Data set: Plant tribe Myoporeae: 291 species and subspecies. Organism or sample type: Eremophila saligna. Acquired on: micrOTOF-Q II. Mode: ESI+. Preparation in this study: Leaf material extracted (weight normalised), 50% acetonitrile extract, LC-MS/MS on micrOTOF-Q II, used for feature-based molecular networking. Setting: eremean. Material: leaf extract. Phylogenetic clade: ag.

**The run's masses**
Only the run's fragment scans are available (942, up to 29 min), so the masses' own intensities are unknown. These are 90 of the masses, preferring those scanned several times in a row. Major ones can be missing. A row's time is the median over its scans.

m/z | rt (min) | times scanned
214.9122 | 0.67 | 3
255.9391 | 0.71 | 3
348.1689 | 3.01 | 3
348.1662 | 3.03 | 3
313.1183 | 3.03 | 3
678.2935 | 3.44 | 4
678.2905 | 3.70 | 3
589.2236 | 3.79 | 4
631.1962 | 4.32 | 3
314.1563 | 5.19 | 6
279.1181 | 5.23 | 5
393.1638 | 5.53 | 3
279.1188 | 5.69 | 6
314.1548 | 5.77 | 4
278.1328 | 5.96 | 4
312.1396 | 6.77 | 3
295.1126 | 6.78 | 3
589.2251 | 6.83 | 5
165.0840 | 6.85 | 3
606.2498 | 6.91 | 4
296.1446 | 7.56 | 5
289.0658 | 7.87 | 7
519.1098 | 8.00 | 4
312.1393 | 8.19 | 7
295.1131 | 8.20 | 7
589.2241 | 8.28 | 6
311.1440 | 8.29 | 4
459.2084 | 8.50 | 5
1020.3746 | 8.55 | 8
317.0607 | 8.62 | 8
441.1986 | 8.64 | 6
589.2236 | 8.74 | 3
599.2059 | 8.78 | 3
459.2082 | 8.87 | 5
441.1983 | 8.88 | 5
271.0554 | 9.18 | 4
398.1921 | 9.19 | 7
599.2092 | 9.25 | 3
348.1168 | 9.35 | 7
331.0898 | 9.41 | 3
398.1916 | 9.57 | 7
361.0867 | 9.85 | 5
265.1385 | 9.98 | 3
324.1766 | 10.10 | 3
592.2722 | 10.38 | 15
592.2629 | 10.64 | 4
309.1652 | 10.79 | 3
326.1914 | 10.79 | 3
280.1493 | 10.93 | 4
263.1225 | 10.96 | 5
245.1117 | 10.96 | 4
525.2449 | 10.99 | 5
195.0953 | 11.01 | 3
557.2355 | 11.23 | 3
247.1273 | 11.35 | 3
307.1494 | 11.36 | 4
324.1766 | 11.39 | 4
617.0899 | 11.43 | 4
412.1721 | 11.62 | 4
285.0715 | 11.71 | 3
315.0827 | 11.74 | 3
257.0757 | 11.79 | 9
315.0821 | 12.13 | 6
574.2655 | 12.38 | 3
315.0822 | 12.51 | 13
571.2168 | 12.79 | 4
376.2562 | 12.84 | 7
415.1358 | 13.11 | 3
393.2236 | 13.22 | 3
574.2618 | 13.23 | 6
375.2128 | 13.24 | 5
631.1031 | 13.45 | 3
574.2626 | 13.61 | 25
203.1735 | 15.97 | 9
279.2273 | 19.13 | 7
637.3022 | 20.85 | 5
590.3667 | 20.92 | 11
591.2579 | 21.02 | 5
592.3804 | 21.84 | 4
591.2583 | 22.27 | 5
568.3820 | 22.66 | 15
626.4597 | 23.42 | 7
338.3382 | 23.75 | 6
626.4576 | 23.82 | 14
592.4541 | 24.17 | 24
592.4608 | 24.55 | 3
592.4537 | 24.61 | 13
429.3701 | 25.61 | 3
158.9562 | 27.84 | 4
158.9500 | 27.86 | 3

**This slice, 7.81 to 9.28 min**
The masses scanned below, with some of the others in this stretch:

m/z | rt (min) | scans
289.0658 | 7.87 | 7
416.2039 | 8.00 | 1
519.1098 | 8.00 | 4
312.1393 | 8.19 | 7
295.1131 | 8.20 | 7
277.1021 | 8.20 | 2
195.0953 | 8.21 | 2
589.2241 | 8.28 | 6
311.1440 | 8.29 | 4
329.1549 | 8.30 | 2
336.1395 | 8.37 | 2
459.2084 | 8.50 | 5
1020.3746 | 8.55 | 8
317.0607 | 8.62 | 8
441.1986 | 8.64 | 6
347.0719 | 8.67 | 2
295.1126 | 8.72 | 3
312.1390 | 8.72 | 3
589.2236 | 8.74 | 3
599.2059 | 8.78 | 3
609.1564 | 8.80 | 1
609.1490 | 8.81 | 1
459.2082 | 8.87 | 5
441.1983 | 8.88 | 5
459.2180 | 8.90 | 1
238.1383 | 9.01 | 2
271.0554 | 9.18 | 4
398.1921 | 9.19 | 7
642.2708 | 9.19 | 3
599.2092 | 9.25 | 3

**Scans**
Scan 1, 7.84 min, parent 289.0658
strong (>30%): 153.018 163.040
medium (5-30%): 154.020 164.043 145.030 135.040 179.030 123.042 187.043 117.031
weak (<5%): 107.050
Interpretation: [M+H]+ of C15H12O6; probably Eriodictyol, O=C1CC(c2ccc(O)c(O)c2)Oc2cc(O)cc(O)c21 or a near isomer. Class: Linear 1,3-diarylpropanoids.
Fragment ions: 107.050: C7H7O+ | 145.030: C9H5O2+ | 153.018: C7H5O4+ | 163.040: C9H7O3+
Candidates for C15H12O6 [M+H]+, with the chance of each: Eriodictyol, O=C1CC(c2ccc(O)c(O)c2)Oc2cc(O)cc(O)c21, p=0.46 | 2',3,4,4',6'-pentahydroxychalcone, O=C(C=Cc1ccc(O)c(O)c1)c1c(O)cc(O)cc1O, p=0.22 | none of these, p=0.32

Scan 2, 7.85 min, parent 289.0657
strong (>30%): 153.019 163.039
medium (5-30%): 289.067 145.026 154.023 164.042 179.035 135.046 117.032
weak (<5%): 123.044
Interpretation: [M+H]+ of C15H12O6; probably Eriodictyol, O=C1CC(c2ccc(O)c(O)c2)Oc2cc(O)cc(O)c21 or a near isomer. Class: Linear 1,3-diarylpropanoids.
Fragment ions: 117.032: C8H5O+ | 123.044: C7H7O2+ | 135.046: C8H7O2+ | 145.026: C9H5O2+ | 153.019: C7H5O4+ | 163.039: C9H7O3+ | 179.035: C9H7O4+ | 289.067: C15H13O6+ (precursor)
Candidates for C15H12O6 [M+H]+, with the chance of each: Eriodictyol, O=C1CC(c2ccc(O)c(O)c2)Oc2cc(O)cc(O)c21, p=0.46 | 2',3,4,4',6'-pentahydroxychalcone, O=C(C=Cc1ccc(O)c(O)c1)c1c(O)cc(O)cc1O, p=0.22 | none of these, p=0.32

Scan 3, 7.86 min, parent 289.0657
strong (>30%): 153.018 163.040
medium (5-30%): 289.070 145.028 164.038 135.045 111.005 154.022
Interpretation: Ion C15H13O6+, likely [M+H]+ of C15H12O6; structure open.
Fragment ions: 135.045: C8H7O2+ | 145.028: C9H5O2+ | 153.018: C7H5O4+ | 163.040: C9H7O3+ | 289.070: C15H13O6+ (precursor)
Candidates for C15H12O6 [M+H]+, with the chance of each: Eriodictyol, O=C1CC(c2ccc(O)c(O)c2)Oc2cc(O)cc(O)c21, p=0.26 | Okanin, O=C(C=Cc1ccc(O)c(O)c1)c1ccc(O)c(O)c1O, p=0.07 | 2',3,4,4',6'-pentahydroxychalcone, O=C(C=Cc1ccc(O)c(O)c1)c1c(O)cc(O)cc1O, p=0.04 | none of these, p=0.63

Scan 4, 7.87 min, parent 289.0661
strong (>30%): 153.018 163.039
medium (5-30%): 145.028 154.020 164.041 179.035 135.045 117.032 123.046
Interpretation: Ion C15H13O6+, likely [M+H]+ of C15H12O6; structure open.
Fragment ions: 117.032: C8H5O+ | 135.045: C8H7O2+ | 145.028: C9H5O2+ | 153.018: C7H5O4+ | 163.039: C9H7O3+ | 179.035: C9H7O4+
Candidates for C15H12O6 [M+H]+, with the chance of each: Eriodictyol, O=C1CC(c2ccc(O)c(O)c2)Oc2cc(O)cc(O)c21, p=0.26 | Okanin, O=C(C=Cc1ccc(O)c(O)c1)c1ccc(O)c(O)c1O, p=0.07 | 2',3,4,4',6'-pentahydroxychalcone, O=C(C=Cc1ccc(O)c(O)c1)c1c(O)cc(O)cc1O, p=0.04 | none of these, p=0.63

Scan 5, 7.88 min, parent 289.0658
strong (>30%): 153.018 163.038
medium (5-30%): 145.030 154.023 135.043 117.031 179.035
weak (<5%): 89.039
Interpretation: [M+H]+ of C15H12O6; probably Eriodictyol, O=C1CC(c2ccc(O)c(O)c2)Oc2cc(O)cc(O)c21 or a near isomer. Class: Linear 1,3-diarylpropanoids.
Fragment ions: 89.039: C7H5+ | 135.043: C8H7O2+ | 153.018: C7H5O4+ | 163.038: C9H7O3+ | 179.035: C9H7O4+
Candidates for C15H12O6 [M+H]+, with the chance of each: Eriodictyol, O=C1CC(c2ccc(O)c(O)c2)Oc2cc(O)cc(O)c21, p=0.47 | 2',3,4,4',6'-pentahydroxychalcone, O=C(C=Cc1ccc(O)c(O)c1)c1c(O)cc(O)cc1O, p=0.22 | none of these, p=0.31

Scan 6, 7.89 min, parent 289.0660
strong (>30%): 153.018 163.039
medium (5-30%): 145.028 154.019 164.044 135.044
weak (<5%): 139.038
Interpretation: Ion C15H13O6+, likely [M+H]+ of C15H12O6; structure open.
Fragment ions: 135.044: C8H7O2+ | 139.038: C7H7O3+ | 145.028: C9H5O2+ | 153.018: C7H5O4+ | 163.039: C9H7O3+
Candidates for C15H12O6 [M+H]+, with the chance of each: Eriodictyol, O=C1CC(c2ccc(O)c(O)c2)Oc2cc(O)cc(O)c21, p=0.26 | Okanin, O=C(C=Cc1ccc(O)c(O)c1)c1ccc(O)c(O)c1O, p=0.07 | 2',3,4,4',6'-pentahydroxychalcone, O=C(C=Cc1ccc(O)c(O)c1)c1c(O)cc(O)cc1O, p=0.04 | none of these, p=0.63

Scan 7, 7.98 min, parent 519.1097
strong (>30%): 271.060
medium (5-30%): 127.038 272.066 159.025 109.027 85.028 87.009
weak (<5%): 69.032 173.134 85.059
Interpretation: Tentative composition C24H23O13+.
Fragment ions: 69.032: C4H5O+ | 85.028: C4H5O2+ | 87.009: C3H3O3+ | 109.027: C6H5O2+ | 127.038: C6H7O3+ | 173.134: C13H17+ | 271.060: C15H11O5+

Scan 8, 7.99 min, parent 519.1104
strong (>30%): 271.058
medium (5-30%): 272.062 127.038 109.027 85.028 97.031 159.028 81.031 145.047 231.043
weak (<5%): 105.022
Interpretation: Composition C24H23O13+; not identified further. A better scan would help confirm this.
Fragment ions: 85.028: C4H5O2+ | 109.027: C6H5O2+ | 127.038: C6H7O3+ | 145.047: C6H9O4+ | 159.028: C6H7O5+ | 271.058: C15H11O5+

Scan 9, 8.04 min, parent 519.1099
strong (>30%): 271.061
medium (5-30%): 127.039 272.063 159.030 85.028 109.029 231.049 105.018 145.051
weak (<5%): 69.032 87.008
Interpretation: Composition C24H23O13+; not identified further.
Fragment ions: 69.032: C4H5O+ | 85.028: C4H5O2+ | 87.008: C3H3O3+ | 105.018: C3H5O4+ | 109.029: C6H5O2+ | 127.039: C6H7O3+ | 145.051: C6H9O4+ | 159.030: C6H7O5+ | 231.049: C9H11O7+ | 271.061: C15H11O5+

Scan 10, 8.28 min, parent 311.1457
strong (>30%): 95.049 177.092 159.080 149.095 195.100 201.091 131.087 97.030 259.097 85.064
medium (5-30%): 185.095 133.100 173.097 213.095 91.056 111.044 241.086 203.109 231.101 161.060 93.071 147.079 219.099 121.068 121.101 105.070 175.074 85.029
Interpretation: Tentative composition C16H23O6+. A better scan would help confirm this.
Fragment ions: 85.029: C4H5O2+ | 85.064: C5H9O+ | 91.056: C7H7+ | 93.071: C7H9+ | 95.049: C6H7O+ | 97.030: C5H5O2+ | 105.070: C8H9+ | 111.044: C6H7O2+ | 121.101: C9H13+ | 131.087: C10H11+ | 133.100: C10H13+ | 147.079: C10H11O+ | 149.095: C10H13O+ | 159.080: C11H11O+ | 161.060: C10H9O2+ | 173.097: C12H13O+ | 175.074: C11H11O2+ | 177.092: C11H13O2+ | 185.095: C13H13O+ | 195.100: C11H15O3+ | 201.091: C13H13O2+ | 203.109: C13H15O2+ | 219.099: C13H15O3+ (loss of C3H8O3) | 231.101: C14H15O3+ | 241.086: C15H13O3+ | 259.097: C15H15O4+

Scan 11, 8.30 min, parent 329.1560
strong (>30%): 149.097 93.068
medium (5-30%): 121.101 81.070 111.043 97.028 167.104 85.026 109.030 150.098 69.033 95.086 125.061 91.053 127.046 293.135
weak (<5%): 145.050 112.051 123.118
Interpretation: Ion C16H25O7+, likely [M+H-H2O]+ of C16H26O8; structure open. A better scan would help confirm this.
Fragment ions: 69.033: C4H5O+ | 81.070: C6H9+ | 91.053: C7H7+ | 93.068: C7H9+ | 95.086: C7H11+ | 97.028: C5H5O2+ | 111.043: C6H7O2+ | 121.101: C9H13+ | 123.118: C9H15+ | 125.061: C7H9O2+ | 145.050: C6H9O4+ | 149.097: C10H13O+ | 293.135: C16H21O5+ (loss of 2 H2O)
Candidates for C16H26O8 [M+H-H2O]+, with the chance of each: Eucalmaidin a, CC(C)(O)C1CC=C(C(=O)OCC2OC(O)C(O)C(O)C2O)CC1, p=0.15 | CC(C)(O)C1CC=C(C(=O)OCC(O)C(O)C(O)C(O)C=O)CC1, p=0.14 | none of these, p=0.71

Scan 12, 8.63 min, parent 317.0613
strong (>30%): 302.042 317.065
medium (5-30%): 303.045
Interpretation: Composition C16H13O7+; not identified further.

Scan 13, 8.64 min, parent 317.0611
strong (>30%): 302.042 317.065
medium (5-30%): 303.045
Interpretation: Composition C16H13O7+; not identified further. Class: Flavonoids.

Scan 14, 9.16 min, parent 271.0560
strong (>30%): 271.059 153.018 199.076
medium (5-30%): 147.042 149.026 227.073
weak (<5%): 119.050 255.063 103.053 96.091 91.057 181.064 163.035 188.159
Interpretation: Probably not a sample metabolite as such: calcium adduct ion, CaC13H13NO3+.

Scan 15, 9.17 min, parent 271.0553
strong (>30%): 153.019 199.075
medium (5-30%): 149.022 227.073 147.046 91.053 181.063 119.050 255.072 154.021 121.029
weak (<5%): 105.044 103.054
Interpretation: Probably not a sample metabolite as such: calcium adduct ion, CaC13H13NO3+.

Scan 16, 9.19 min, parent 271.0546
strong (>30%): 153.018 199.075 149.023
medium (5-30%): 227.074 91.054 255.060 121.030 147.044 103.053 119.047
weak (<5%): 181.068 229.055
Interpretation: Probably not a sample metabolite as such: calcium adduct ion, CaC13H13NO3+.

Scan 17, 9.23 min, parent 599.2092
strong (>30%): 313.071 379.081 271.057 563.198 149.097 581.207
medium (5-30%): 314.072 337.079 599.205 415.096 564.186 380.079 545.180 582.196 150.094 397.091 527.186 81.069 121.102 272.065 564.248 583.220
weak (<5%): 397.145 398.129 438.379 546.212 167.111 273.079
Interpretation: Ion C31H35O12+, likely [M+H]+ of C31H34O12; structure open.
Fragment ions: 81.069: C6H9+ | 121.102: C9H13+ | 149.097: C10H13O+ | 271.057: C15H11O5+ | 273.079: C8H17O10+ | 313.071: C17H13O6+ | 337.079: C12H17O11+ | 379.081: C21H15O7+ | 397.091: C21H17O8+ | 397.145: C19H25O9+ | 527.186: C28H31O10+ (loss of C3H4O2) | 545.180: C31H29O9+ (loss of 3 H2O) | 581.207: C31H33O11+ (loss of H2O) | 599.205: C31H35O12+ (precursor)
Candidates for C31H34O12 [M+H]+, with the chance of each: C=CC(C)(O)CCC=C(C)C(=O)OCC1OC(c2c(O)cc3oc(-c4ccc(O)cc4)cc(=O)c3c2O)C(O)C(O)C1O, p=0.31 | C=CC(C)(O)CCC=C(C)C(=O)OCC1OC(c2c(O)cc(O)c3c(=O)cc(-c4ccc(O)cc4)oc23)C(O)C(O)C1O, p=0.25 | none of these, p=0.44

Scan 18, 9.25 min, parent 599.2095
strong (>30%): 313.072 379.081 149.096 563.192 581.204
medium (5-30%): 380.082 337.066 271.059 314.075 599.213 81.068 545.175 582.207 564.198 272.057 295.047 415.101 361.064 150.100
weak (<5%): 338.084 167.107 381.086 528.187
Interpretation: Ion C31H35O12+, likely [M+H]+ of C31H34O12; structure open.
Fragment ions: 81.068: C6H9+ | 149.096: C10H13O+ | 167.107: C10H15O2+ | 271.059: C15H11O5+ | 295.047: C13H11O8+ | 313.072: C17H13O6+ | 337.066: C19H13O6+ | 379.081: C21H15O7+ | 415.101: C21H19O9+ | 545.175: C31H29O9+ (loss of 3 H2O) | 563.192: C31H31O10+ (loss of 2 H2O) | 581.204: C31H33O11+ (loss of H2O) | 599.213: C31H35O12+ (precursor)
Candidates for C31H34O12 [M+H]+, with the chance of each: C=CC(C)(O)CCC=C(C)C(=O)OCC1OC(c2c(O)cc3oc(-c4ccc(O)cc4)cc(=O)c3c2O)C(O)C(O)C1O, p=0.31 | C=CC(C)(O)CCC=C(C)C(=O)OCC1OC(c2c(O)cc(O)c3c(=O)cc(-c4ccc(O)cc4)oc23)C(O)C(O)C1O, p=0.25 | none of these, p=0.44

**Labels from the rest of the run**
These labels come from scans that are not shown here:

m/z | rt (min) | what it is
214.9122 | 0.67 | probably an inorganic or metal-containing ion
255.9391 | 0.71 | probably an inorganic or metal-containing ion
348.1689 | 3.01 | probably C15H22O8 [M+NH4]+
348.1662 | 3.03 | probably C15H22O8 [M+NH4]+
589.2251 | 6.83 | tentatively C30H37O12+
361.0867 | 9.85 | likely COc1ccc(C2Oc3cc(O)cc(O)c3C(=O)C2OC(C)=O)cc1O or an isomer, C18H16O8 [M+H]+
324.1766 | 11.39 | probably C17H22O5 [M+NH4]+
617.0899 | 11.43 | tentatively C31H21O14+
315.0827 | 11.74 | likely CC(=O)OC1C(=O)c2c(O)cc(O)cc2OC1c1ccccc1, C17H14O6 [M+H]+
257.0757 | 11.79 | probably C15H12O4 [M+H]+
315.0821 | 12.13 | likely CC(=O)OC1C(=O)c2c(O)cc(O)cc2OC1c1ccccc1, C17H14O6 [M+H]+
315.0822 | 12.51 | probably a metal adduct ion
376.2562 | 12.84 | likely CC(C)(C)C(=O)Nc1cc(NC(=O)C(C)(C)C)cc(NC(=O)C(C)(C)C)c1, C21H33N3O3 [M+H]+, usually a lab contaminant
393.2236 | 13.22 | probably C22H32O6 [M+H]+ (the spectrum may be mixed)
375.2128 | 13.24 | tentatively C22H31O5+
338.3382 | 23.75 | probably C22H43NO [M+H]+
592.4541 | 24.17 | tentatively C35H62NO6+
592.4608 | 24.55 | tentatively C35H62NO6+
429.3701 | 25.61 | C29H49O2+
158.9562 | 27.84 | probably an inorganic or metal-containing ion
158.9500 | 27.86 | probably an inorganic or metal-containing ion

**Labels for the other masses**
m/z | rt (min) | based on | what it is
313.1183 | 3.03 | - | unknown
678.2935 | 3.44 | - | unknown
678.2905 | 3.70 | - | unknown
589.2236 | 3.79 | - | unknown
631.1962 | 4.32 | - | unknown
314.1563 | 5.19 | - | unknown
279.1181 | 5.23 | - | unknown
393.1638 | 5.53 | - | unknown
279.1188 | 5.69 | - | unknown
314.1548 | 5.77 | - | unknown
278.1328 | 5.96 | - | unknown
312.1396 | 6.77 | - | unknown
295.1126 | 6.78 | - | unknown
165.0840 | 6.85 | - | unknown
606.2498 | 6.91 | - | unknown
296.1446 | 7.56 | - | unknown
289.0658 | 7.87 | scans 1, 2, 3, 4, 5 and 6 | likely Eriodictyol or an isomer, C15H12O6 [M+H]+
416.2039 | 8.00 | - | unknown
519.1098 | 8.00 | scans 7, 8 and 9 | tentatively C24H23O13+
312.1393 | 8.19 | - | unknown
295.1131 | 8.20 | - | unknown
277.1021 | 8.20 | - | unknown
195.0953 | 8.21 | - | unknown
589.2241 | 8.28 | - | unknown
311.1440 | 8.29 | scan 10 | tentatively C16H23O6+
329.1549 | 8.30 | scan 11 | probably C16H26O8 [M+H-H2O]+
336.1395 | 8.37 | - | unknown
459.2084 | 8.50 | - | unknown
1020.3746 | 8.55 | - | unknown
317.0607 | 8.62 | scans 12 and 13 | C16H13O7+
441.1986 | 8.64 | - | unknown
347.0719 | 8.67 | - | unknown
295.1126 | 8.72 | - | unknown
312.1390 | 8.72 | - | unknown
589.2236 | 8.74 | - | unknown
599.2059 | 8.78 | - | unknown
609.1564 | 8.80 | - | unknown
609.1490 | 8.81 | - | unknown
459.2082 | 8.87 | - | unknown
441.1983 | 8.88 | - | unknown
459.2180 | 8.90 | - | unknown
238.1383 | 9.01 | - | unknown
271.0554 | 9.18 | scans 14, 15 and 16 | probably a calcium adduct ion
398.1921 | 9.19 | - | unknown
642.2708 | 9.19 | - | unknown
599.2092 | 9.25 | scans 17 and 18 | probably C31H34O12 [M+H]+
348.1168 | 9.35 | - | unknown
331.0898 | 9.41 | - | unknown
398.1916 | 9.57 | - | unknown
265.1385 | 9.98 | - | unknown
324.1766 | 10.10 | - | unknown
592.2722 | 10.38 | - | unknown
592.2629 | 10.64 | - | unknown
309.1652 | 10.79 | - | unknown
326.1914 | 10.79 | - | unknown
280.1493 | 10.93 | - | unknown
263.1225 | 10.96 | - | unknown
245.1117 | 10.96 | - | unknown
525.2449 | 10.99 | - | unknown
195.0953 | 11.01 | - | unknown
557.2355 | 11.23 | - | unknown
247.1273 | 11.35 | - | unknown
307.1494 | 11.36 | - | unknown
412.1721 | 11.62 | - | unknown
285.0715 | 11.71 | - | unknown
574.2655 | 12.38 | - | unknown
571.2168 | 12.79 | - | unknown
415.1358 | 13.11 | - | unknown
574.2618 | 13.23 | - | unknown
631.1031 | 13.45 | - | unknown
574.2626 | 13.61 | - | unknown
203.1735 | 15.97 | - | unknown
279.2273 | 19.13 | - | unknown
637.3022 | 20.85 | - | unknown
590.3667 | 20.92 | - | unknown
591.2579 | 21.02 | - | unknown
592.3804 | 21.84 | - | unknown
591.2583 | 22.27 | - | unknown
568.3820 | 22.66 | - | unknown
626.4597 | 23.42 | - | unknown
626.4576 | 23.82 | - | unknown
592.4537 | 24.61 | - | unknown